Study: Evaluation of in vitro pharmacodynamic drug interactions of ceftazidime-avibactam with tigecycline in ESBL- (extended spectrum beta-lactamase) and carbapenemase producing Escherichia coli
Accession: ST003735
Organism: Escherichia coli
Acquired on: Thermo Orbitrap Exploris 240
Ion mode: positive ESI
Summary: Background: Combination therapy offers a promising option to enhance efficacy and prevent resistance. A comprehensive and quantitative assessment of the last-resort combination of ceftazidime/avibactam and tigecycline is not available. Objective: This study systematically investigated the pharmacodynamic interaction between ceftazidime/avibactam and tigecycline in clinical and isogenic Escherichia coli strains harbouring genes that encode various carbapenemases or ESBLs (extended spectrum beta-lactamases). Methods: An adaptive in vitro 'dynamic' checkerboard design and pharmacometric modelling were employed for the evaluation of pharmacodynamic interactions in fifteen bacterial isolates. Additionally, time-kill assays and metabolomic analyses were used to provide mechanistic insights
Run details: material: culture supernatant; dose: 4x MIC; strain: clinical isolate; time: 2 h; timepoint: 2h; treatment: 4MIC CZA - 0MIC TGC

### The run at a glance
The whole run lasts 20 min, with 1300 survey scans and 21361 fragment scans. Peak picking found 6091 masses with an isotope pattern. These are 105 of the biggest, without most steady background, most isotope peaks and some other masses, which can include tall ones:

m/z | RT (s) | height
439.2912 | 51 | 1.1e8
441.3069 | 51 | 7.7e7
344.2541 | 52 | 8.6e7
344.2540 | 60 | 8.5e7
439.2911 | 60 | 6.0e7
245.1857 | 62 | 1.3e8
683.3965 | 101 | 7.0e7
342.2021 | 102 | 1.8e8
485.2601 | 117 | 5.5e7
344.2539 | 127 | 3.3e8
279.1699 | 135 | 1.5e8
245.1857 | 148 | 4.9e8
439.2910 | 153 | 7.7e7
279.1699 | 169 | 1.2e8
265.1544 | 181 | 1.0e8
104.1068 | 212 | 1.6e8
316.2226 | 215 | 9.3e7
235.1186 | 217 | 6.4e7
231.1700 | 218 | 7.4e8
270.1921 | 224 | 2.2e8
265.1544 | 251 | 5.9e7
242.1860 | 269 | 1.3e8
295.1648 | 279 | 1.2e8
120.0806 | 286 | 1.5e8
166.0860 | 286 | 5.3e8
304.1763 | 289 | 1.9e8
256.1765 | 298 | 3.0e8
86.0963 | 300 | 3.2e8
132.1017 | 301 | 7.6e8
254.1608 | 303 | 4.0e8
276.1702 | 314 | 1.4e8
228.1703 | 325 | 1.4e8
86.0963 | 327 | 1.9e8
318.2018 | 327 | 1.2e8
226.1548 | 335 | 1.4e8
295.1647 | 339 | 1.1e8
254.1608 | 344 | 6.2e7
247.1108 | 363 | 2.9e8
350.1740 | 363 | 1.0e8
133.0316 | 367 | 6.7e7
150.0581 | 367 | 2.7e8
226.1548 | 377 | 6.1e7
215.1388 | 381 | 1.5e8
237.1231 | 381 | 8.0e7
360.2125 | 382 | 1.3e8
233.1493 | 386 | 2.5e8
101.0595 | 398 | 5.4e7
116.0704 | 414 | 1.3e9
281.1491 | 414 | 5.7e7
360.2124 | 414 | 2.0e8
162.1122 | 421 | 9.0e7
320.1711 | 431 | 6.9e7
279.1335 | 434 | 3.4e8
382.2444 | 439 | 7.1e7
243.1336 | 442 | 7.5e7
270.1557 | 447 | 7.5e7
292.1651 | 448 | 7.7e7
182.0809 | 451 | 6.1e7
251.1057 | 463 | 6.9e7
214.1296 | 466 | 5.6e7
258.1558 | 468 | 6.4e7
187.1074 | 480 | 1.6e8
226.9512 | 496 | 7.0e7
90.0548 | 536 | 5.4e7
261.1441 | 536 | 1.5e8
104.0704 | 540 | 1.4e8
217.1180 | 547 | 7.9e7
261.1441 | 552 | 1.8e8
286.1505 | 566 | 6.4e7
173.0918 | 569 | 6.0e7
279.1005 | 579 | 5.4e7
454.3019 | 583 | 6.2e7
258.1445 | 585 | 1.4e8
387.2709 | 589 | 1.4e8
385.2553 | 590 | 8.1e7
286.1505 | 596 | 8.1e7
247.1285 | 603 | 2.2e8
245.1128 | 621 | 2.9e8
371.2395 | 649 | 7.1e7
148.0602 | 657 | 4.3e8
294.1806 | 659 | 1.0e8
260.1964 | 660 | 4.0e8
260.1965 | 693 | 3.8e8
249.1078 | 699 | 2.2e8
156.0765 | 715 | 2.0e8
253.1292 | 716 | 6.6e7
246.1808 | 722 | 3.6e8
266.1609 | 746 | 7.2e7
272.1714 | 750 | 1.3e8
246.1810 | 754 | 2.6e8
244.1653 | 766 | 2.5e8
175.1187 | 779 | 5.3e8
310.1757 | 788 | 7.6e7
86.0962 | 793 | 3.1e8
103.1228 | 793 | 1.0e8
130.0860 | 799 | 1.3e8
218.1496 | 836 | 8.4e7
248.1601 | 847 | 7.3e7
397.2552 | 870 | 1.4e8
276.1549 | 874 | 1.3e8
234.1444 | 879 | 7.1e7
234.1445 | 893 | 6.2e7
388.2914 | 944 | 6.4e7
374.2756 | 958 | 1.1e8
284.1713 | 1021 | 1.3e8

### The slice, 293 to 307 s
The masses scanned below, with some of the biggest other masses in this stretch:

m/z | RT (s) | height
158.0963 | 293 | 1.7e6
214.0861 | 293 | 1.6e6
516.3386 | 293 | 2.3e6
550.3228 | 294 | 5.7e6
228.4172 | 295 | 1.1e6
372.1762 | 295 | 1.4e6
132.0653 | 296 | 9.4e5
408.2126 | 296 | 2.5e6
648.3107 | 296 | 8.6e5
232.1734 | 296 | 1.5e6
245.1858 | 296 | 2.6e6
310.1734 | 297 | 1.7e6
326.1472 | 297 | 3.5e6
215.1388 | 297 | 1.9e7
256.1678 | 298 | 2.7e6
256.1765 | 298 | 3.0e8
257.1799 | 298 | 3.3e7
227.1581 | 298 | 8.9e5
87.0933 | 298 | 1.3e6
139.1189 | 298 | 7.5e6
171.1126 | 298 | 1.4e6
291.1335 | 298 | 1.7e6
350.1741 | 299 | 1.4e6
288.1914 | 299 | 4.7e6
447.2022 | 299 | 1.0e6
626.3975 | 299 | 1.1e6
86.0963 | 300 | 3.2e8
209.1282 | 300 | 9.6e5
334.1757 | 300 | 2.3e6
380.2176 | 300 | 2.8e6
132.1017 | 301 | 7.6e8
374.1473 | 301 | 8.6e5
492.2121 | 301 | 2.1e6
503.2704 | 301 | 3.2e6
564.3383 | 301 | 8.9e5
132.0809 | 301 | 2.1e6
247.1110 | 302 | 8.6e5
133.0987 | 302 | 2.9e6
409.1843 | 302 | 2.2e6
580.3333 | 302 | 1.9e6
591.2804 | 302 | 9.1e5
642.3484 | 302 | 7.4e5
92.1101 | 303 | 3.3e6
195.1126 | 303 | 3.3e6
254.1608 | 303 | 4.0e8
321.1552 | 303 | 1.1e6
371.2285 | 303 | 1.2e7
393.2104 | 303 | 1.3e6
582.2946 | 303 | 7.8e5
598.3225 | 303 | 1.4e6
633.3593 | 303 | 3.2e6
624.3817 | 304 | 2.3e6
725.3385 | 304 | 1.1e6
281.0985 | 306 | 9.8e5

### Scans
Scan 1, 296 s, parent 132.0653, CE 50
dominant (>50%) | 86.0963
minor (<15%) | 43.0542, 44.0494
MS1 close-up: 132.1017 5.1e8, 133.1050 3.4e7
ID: Ion formula C5H10NO3+; adduct and structure open. Some main peaks are unassigned, so the spectrum may be mixed. The spectrum may be mixed.

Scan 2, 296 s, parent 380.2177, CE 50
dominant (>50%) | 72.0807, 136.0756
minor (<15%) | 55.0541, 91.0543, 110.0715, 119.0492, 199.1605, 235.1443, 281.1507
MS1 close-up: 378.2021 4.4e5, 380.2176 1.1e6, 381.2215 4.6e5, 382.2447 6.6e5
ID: Likely formula C19H29N3O5 ([M+H]+, ion C19H30N3O5+). (p = 1.00).
Candidates for C19H29N3O5 [M+H]+, with the chance of each: Val-tyr-val, CC(C)C(N)C(=O)NC(Cc1ccc(O)cc1)C(=O)NC(C(=O)O)C(C)C 0.23 | Tyr-Val-Val, CC(C)C(NC(=O)C(NC(=O)C(N)Cc1ccc(O)cc1)C(C)C)C(=O)O 0.07 | other 0.70
Peaks: 235.1443 = C13H19N2O2+ | 136.0756 = C8H10NO+ | 119.0492 = C8H7O+ | 91.0543 = C7H7+ | 72.0807 = C4H10N+ | 55.0541 = C4H7+

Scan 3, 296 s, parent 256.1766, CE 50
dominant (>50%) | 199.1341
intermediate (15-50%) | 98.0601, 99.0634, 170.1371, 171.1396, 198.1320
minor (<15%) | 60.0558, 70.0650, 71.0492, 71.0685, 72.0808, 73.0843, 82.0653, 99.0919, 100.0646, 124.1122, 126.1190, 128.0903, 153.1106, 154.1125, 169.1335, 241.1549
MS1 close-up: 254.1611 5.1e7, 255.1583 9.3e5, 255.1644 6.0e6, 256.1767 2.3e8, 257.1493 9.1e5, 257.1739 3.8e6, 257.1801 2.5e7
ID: Ion formula C11H22N5O2+; adduct and structure open. A better scan would help confirm this. Some main peaks are unassigned, so the spectrum may be mixed.

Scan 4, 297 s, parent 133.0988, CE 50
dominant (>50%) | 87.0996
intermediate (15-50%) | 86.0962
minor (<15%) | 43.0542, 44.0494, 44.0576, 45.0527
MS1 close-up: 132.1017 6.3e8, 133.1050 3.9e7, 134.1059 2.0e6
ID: Fragments with one fitting formula: 86.0962 C5H12N+, 44.0494 C2H6N+. Often a marker: 86.0962 (leucine or isoleucine immonium); isomers are possible. No confident formula. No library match. The spectrum may be mixed.

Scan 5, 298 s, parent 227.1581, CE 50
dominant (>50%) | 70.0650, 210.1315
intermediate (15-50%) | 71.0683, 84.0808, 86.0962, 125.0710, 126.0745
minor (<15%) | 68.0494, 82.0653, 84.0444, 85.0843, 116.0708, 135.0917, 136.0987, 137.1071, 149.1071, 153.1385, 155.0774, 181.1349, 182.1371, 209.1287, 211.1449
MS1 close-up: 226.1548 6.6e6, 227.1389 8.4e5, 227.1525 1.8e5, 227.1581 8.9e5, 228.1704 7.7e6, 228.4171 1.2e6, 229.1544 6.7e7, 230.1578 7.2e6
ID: Ion formula C11H20N3O2+; adduct and structure open. The selected precursor is its M+1 isotope peak. The spectrum may be mixed.

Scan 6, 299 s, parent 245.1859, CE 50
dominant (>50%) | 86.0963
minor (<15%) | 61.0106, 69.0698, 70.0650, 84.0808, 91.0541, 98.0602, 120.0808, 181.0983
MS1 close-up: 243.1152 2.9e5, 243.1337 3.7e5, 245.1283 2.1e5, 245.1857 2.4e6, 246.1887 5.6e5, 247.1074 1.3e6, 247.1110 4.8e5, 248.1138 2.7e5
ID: Tentatively H-Leu-Ile-OH, CCC(C)C(NC(=O)C(N)CC(C)C)C(=O)O or a related isomer (C12H24N2O3, [M+H]+). (p = 0.57).
Peaks: 86.0963 = C5H12N+ | 84.0808 = C5H10N+ | 70.0650 = C4H8N+ | 69.0698 = C5H9+

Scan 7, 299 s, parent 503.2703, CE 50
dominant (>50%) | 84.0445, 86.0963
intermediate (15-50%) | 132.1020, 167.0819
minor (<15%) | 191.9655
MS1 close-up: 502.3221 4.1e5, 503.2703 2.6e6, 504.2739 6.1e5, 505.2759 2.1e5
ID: Ion formula probably C22H39N4O9+. (p = 0.74).
Peaks: 191.9655 = C3N2O8+• | 167.0819 = C8H11N2O2+ | 132.1020 = C6H14NO2+ | 86.0963 = C5H12N+ | 84.0445 = C4H6NO+

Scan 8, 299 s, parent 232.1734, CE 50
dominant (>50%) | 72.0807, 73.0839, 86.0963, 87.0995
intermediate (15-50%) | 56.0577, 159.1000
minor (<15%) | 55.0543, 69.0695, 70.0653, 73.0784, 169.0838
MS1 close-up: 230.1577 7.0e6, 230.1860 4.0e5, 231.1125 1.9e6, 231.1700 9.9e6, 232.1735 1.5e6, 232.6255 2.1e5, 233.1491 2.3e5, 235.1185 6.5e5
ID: Tentatively ValylIsoleucine, CCC(C)C(NC(=O)C(N)C(C)C)C(=O)O or a related isomer (C11H22N2O3, [M+H]+). (p = 0.51) Class: Carboxylic acids and derivatives. The selected precursor is its M+1 isotope peak.

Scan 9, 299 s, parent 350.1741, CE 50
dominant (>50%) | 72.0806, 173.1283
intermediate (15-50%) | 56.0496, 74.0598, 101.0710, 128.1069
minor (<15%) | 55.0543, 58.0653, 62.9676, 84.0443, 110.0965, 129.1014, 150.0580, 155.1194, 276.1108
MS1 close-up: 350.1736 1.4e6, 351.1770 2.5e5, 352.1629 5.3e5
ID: Tentatively Thr-Val-Met, CSCCC(NC(=O)C(NC(=O)C(N)C(C)O)C(C)C)C(=O)O or a related isomer (C14H27N3O5S, [M+H]+). (p = 0.68). Class: Carboxylic acids and derivatives.
Peaks: 173.1283 = C8H17N2O2+ | 150.0580 = C5H12NO2S+ | 129.1014 = C6H13N2O+ | 128.1069 = C7H14NO+ | 110.0965 = C7H12N+ | 101.0710 = C4H9N2O+ | 84.0443 = C4H6NO+ | 74.0598 = C3H8NO+ | 72.0806 = C4H10N+ | 58.0653 = C3H8N+ | 56.0496 = C3H6N+ | 55.0543 = C4H7+

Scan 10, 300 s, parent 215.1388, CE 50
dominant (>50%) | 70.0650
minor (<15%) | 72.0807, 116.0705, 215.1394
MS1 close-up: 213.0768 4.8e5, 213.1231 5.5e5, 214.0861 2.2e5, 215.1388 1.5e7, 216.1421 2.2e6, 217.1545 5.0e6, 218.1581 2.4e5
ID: Likely H-Pro-Val-OH, CC(C)C(NC(=O)C1CCCN1)C(=O)O or a close isomer (C10H18N2O3, [M+H]+). (p = 0.78). Class: Carboxylic acids and derivatives.
Peaks: 215.1394 = precursor | 116.0705 = C5H10NO2+ | 72.0807 = C4H10N+ | 70.0650 = C4H8N+

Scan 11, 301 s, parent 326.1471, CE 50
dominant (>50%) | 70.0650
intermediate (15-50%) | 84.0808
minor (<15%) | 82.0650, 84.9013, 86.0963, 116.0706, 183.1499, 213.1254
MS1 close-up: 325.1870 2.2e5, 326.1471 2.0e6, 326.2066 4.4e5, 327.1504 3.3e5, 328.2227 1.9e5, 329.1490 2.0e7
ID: Likely formula C13H25N3O4 ([M+K]+, ion C13H25KN3O4+). Another ion of the same compound would help confirm this. (p = 0.85).
Peaks: 213.1254 = C10H22KO2+ | 183.1499 = C10H19N2O+ | 116.0706 = C5H10NO2+ | 86.0963 = C5H12N+ | 84.0808 = C5H10N+ | 82.0650 = C5H8N+ | 70.0650 = C4H8N+

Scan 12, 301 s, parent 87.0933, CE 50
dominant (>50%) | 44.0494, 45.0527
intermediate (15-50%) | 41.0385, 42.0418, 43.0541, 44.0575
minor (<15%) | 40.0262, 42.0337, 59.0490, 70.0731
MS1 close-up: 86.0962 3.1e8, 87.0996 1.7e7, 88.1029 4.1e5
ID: The ion at 44.0494 would be the monomer if this is a proton-bound dimer. Fragments with one fitting formula: 44.0494 C2H6N+, 43.0541 C3H7+, 42.0337 C2H4N+, 41.0385 C3H5+. No confident formula. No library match. The spectrum may be mixed.

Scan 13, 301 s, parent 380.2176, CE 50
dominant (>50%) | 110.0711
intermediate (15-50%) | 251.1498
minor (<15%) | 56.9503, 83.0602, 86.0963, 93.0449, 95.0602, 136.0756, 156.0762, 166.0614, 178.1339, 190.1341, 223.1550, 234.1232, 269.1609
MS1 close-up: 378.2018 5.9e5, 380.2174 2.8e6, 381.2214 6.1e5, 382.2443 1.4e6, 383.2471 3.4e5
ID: Ion formula probably C19H30N3O5+. (p = 0.58).
Peaks: 269.1609 = C14H23NO4+• | 234.1232 = C12H16N3O2+ | 178.1339 = C10H16N3+ | 166.0614 = C7H8N3O2+ | 110.0711 = C5H8N3+ | 95.0602 = C5H7N2+ | 93.0449 = C5H5N2+ | 86.0963 = C5H12N+ | 83.0602 = C4H7N2+

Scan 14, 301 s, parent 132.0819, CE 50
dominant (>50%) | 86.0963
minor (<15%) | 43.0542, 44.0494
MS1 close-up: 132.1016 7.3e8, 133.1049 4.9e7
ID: No confident formula. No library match. The spectrum may be mixed.

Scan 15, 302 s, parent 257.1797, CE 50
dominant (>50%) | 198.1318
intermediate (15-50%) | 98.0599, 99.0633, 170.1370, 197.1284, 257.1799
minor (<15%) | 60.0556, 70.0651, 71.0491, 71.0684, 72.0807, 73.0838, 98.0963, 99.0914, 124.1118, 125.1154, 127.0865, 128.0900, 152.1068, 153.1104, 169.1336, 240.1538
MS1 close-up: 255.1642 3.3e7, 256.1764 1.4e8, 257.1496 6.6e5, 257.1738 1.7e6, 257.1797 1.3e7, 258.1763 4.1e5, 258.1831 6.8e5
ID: Ion formula C11H22N5O2+; adduct and structure open. The selected precursor is its M+1 isotope peak.

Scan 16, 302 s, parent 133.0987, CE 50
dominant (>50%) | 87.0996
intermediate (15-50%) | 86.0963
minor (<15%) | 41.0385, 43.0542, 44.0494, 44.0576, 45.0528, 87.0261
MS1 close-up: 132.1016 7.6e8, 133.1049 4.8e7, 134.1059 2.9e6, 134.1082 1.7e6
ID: Fragments with one fitting formula: 86.0963 C5H12N+, 44.0494 C2H6N+. Often a marker: 86.0963 (leucine or isoleucine immonium); isomers are possible. No confident formula. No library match. The spectrum may be mixed.

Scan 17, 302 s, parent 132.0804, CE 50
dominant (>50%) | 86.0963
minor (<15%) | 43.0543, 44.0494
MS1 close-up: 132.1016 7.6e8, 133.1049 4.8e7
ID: Ion formula probably C9H10N+. Some main peaks are unassigned, so the spectrum may be mixed. The spectrum may be mixed.

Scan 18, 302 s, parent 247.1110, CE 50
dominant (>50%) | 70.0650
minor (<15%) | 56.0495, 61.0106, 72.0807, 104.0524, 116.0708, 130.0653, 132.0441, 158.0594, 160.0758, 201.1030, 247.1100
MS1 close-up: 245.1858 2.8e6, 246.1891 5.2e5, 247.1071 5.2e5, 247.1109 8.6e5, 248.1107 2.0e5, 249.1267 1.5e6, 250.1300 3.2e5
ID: Likely Methionylproline, CSCCC(N)C(=O)N1CCCC1C(=O)O or a close isomer (C10H18N2O3S, [M+H]+). (p = 0.72).
Peaks: 247.1100 = precursor | 130.0653 = C9H8N+ | 116.0708 = C5H10NO2+ | 70.0650 = C4H8N+ | 56.0495 = C3H6N+

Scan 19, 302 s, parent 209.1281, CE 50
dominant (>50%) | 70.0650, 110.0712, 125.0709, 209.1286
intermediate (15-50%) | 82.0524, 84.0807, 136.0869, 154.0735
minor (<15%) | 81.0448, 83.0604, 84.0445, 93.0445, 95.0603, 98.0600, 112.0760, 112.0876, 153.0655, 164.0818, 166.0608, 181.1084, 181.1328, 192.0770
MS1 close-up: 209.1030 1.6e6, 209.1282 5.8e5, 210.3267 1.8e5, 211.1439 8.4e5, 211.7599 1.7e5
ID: Ion formula C11H17N2O2+; adduct and structure open. Another ion of the same compound would help confirm this. (p = 0.97) The spectrum may be mixed.
Peaks: 209.1286 = precursor | 181.1328 = C10H17N2O+ | 154.0735 = C7H10N2O2+• | 125.0709 = C6H9N2O+ | 98.0600 = C5H8NO+ | 95.0603 = C5H7N2+ | 93.0445 = C5H5N2+ | 84.0807 = C5H10N+ | 84.0445 = C4H6NO+ | 83.0604 = C4H7N2+ | 81.0448 = C4H5N2+ | 70.0650 = C4H8N+

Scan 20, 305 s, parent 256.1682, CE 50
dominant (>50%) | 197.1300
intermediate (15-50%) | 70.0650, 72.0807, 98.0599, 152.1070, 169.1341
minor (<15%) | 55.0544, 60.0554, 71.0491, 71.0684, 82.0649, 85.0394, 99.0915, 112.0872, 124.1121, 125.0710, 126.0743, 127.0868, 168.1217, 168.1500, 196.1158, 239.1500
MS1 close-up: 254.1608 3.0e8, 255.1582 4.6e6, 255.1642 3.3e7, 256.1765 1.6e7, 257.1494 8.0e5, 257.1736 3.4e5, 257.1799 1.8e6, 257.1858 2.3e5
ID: Fragments with one fitting formula: 152.1070 C9H14NO+, 124.1121 C8H14N+, 98.0599 C5H8NO+, 82.0649 C5H8N+, 72.0807 C4H10N+, 71.0491 C4H7O+, 70.0650 C4H8N+. Often a marker: 70.0650 (proline immonium); isomers are possible. No confident formula. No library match. The spectrum may be mixed.

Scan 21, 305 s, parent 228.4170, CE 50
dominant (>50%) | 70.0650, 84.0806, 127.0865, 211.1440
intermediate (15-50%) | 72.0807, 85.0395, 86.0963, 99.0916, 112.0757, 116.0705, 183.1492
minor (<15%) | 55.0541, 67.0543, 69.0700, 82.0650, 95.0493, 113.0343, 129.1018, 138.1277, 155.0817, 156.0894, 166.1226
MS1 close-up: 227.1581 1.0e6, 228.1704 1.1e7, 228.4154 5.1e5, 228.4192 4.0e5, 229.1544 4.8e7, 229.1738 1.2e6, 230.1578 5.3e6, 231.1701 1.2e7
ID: No confident formula. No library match. The spectrum may be mixed.

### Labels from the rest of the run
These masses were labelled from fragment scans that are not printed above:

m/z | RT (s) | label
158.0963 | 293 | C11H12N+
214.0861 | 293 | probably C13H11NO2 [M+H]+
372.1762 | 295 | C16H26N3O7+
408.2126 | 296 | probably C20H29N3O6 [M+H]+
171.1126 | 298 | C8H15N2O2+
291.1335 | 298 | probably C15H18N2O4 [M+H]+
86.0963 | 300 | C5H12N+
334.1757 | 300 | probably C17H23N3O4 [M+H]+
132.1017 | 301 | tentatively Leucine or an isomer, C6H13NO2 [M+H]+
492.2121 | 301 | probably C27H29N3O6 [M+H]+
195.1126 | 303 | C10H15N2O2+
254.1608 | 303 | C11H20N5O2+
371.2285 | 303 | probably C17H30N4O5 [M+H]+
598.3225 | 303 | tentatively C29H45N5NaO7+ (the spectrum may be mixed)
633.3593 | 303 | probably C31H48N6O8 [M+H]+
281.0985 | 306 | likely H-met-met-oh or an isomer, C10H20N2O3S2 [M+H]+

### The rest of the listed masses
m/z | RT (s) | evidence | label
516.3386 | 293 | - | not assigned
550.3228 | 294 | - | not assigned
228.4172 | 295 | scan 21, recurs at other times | not assigned (perhaps background, or a peak's tail)
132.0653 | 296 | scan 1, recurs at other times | probably C5H10NO3+ (the spectrum may be mixed) (perhaps background, or a peak's tail)
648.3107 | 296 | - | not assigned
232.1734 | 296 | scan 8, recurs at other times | perhaps an isotope peak of C11H23N2O3+ (perhaps background, or a peak's tail)
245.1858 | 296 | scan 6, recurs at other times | tentatively H-Leu-Ile-OH or an isomer, C12H24N2O3 [M+H]+ (perhaps background, or a peak's tail)
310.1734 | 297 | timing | probably [M+Na]+ of the molecule that gives 326.1472 (C13H25N3O4)
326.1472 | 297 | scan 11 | probably C13H25N3O4 [M+K]+
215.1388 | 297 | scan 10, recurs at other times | likely H-Pro-Val-OH or an isomer, C10H18N2O3 [M+H]+ (perhaps background, or a peak's tail)
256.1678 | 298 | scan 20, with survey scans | probably an isotope peak of 254.1608
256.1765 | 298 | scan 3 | probably C11H22N5O2+ (the spectrum may be mixed)
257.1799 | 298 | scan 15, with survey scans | probably an isotope peak of 256.1765
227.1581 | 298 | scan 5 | perhaps an isotope peak of C11H20N3O2+
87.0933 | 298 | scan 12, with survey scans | probably an isotope peak of 86.0963
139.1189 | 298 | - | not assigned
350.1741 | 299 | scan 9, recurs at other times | tentatively Thr-Val-Met or an isomer, C14H27N3O5S [M+H]+ (perhaps background, or a peak's tail)
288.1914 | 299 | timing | probably [M+H]+ of the molecule that gives 326.1472 (C13H25N3O4)
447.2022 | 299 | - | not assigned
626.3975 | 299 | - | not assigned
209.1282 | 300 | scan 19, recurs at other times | probably C11H17N2O2+ (the spectrum may be mixed) (perhaps background, or a peak's tail)
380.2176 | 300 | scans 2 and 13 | probably C19H29N3O5 [M+H]+
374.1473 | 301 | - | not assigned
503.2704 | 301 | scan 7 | tentatively C22H39N4O9+
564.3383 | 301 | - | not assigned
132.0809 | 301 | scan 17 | tentatively C9H10N+ (the spectrum may be mixed)
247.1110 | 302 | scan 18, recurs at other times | likely Methionylproline or an isomer, C10H18N2O3S [M+H]+ (perhaps background, or a peak's tail)
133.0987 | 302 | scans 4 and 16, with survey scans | probably an isotope peak of 132.1017
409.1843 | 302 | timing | probably [M+K]+ of the molecule that gives 371.2285 (C17H30N4O5)
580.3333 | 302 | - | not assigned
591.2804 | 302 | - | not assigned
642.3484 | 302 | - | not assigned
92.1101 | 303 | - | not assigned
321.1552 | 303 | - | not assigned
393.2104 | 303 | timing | probably [M+Na]+ of the molecule that gives 371.2285 (C17H30N4O5)
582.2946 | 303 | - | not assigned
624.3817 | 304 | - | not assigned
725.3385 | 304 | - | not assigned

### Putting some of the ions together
- At 297 s, 3 masses probably come from one molecule, C13H25N3O4: 326.1472 [M+K]+, 288.1914 [M+H]+ and 310.1734 [M+Na]+.
- At 303 s, 3 masses probably come from one molecule, C17H30N4O5: 371.2285 [M+H]+, 393.2104 [M+Na]+ and 409.1843 [M+K]+.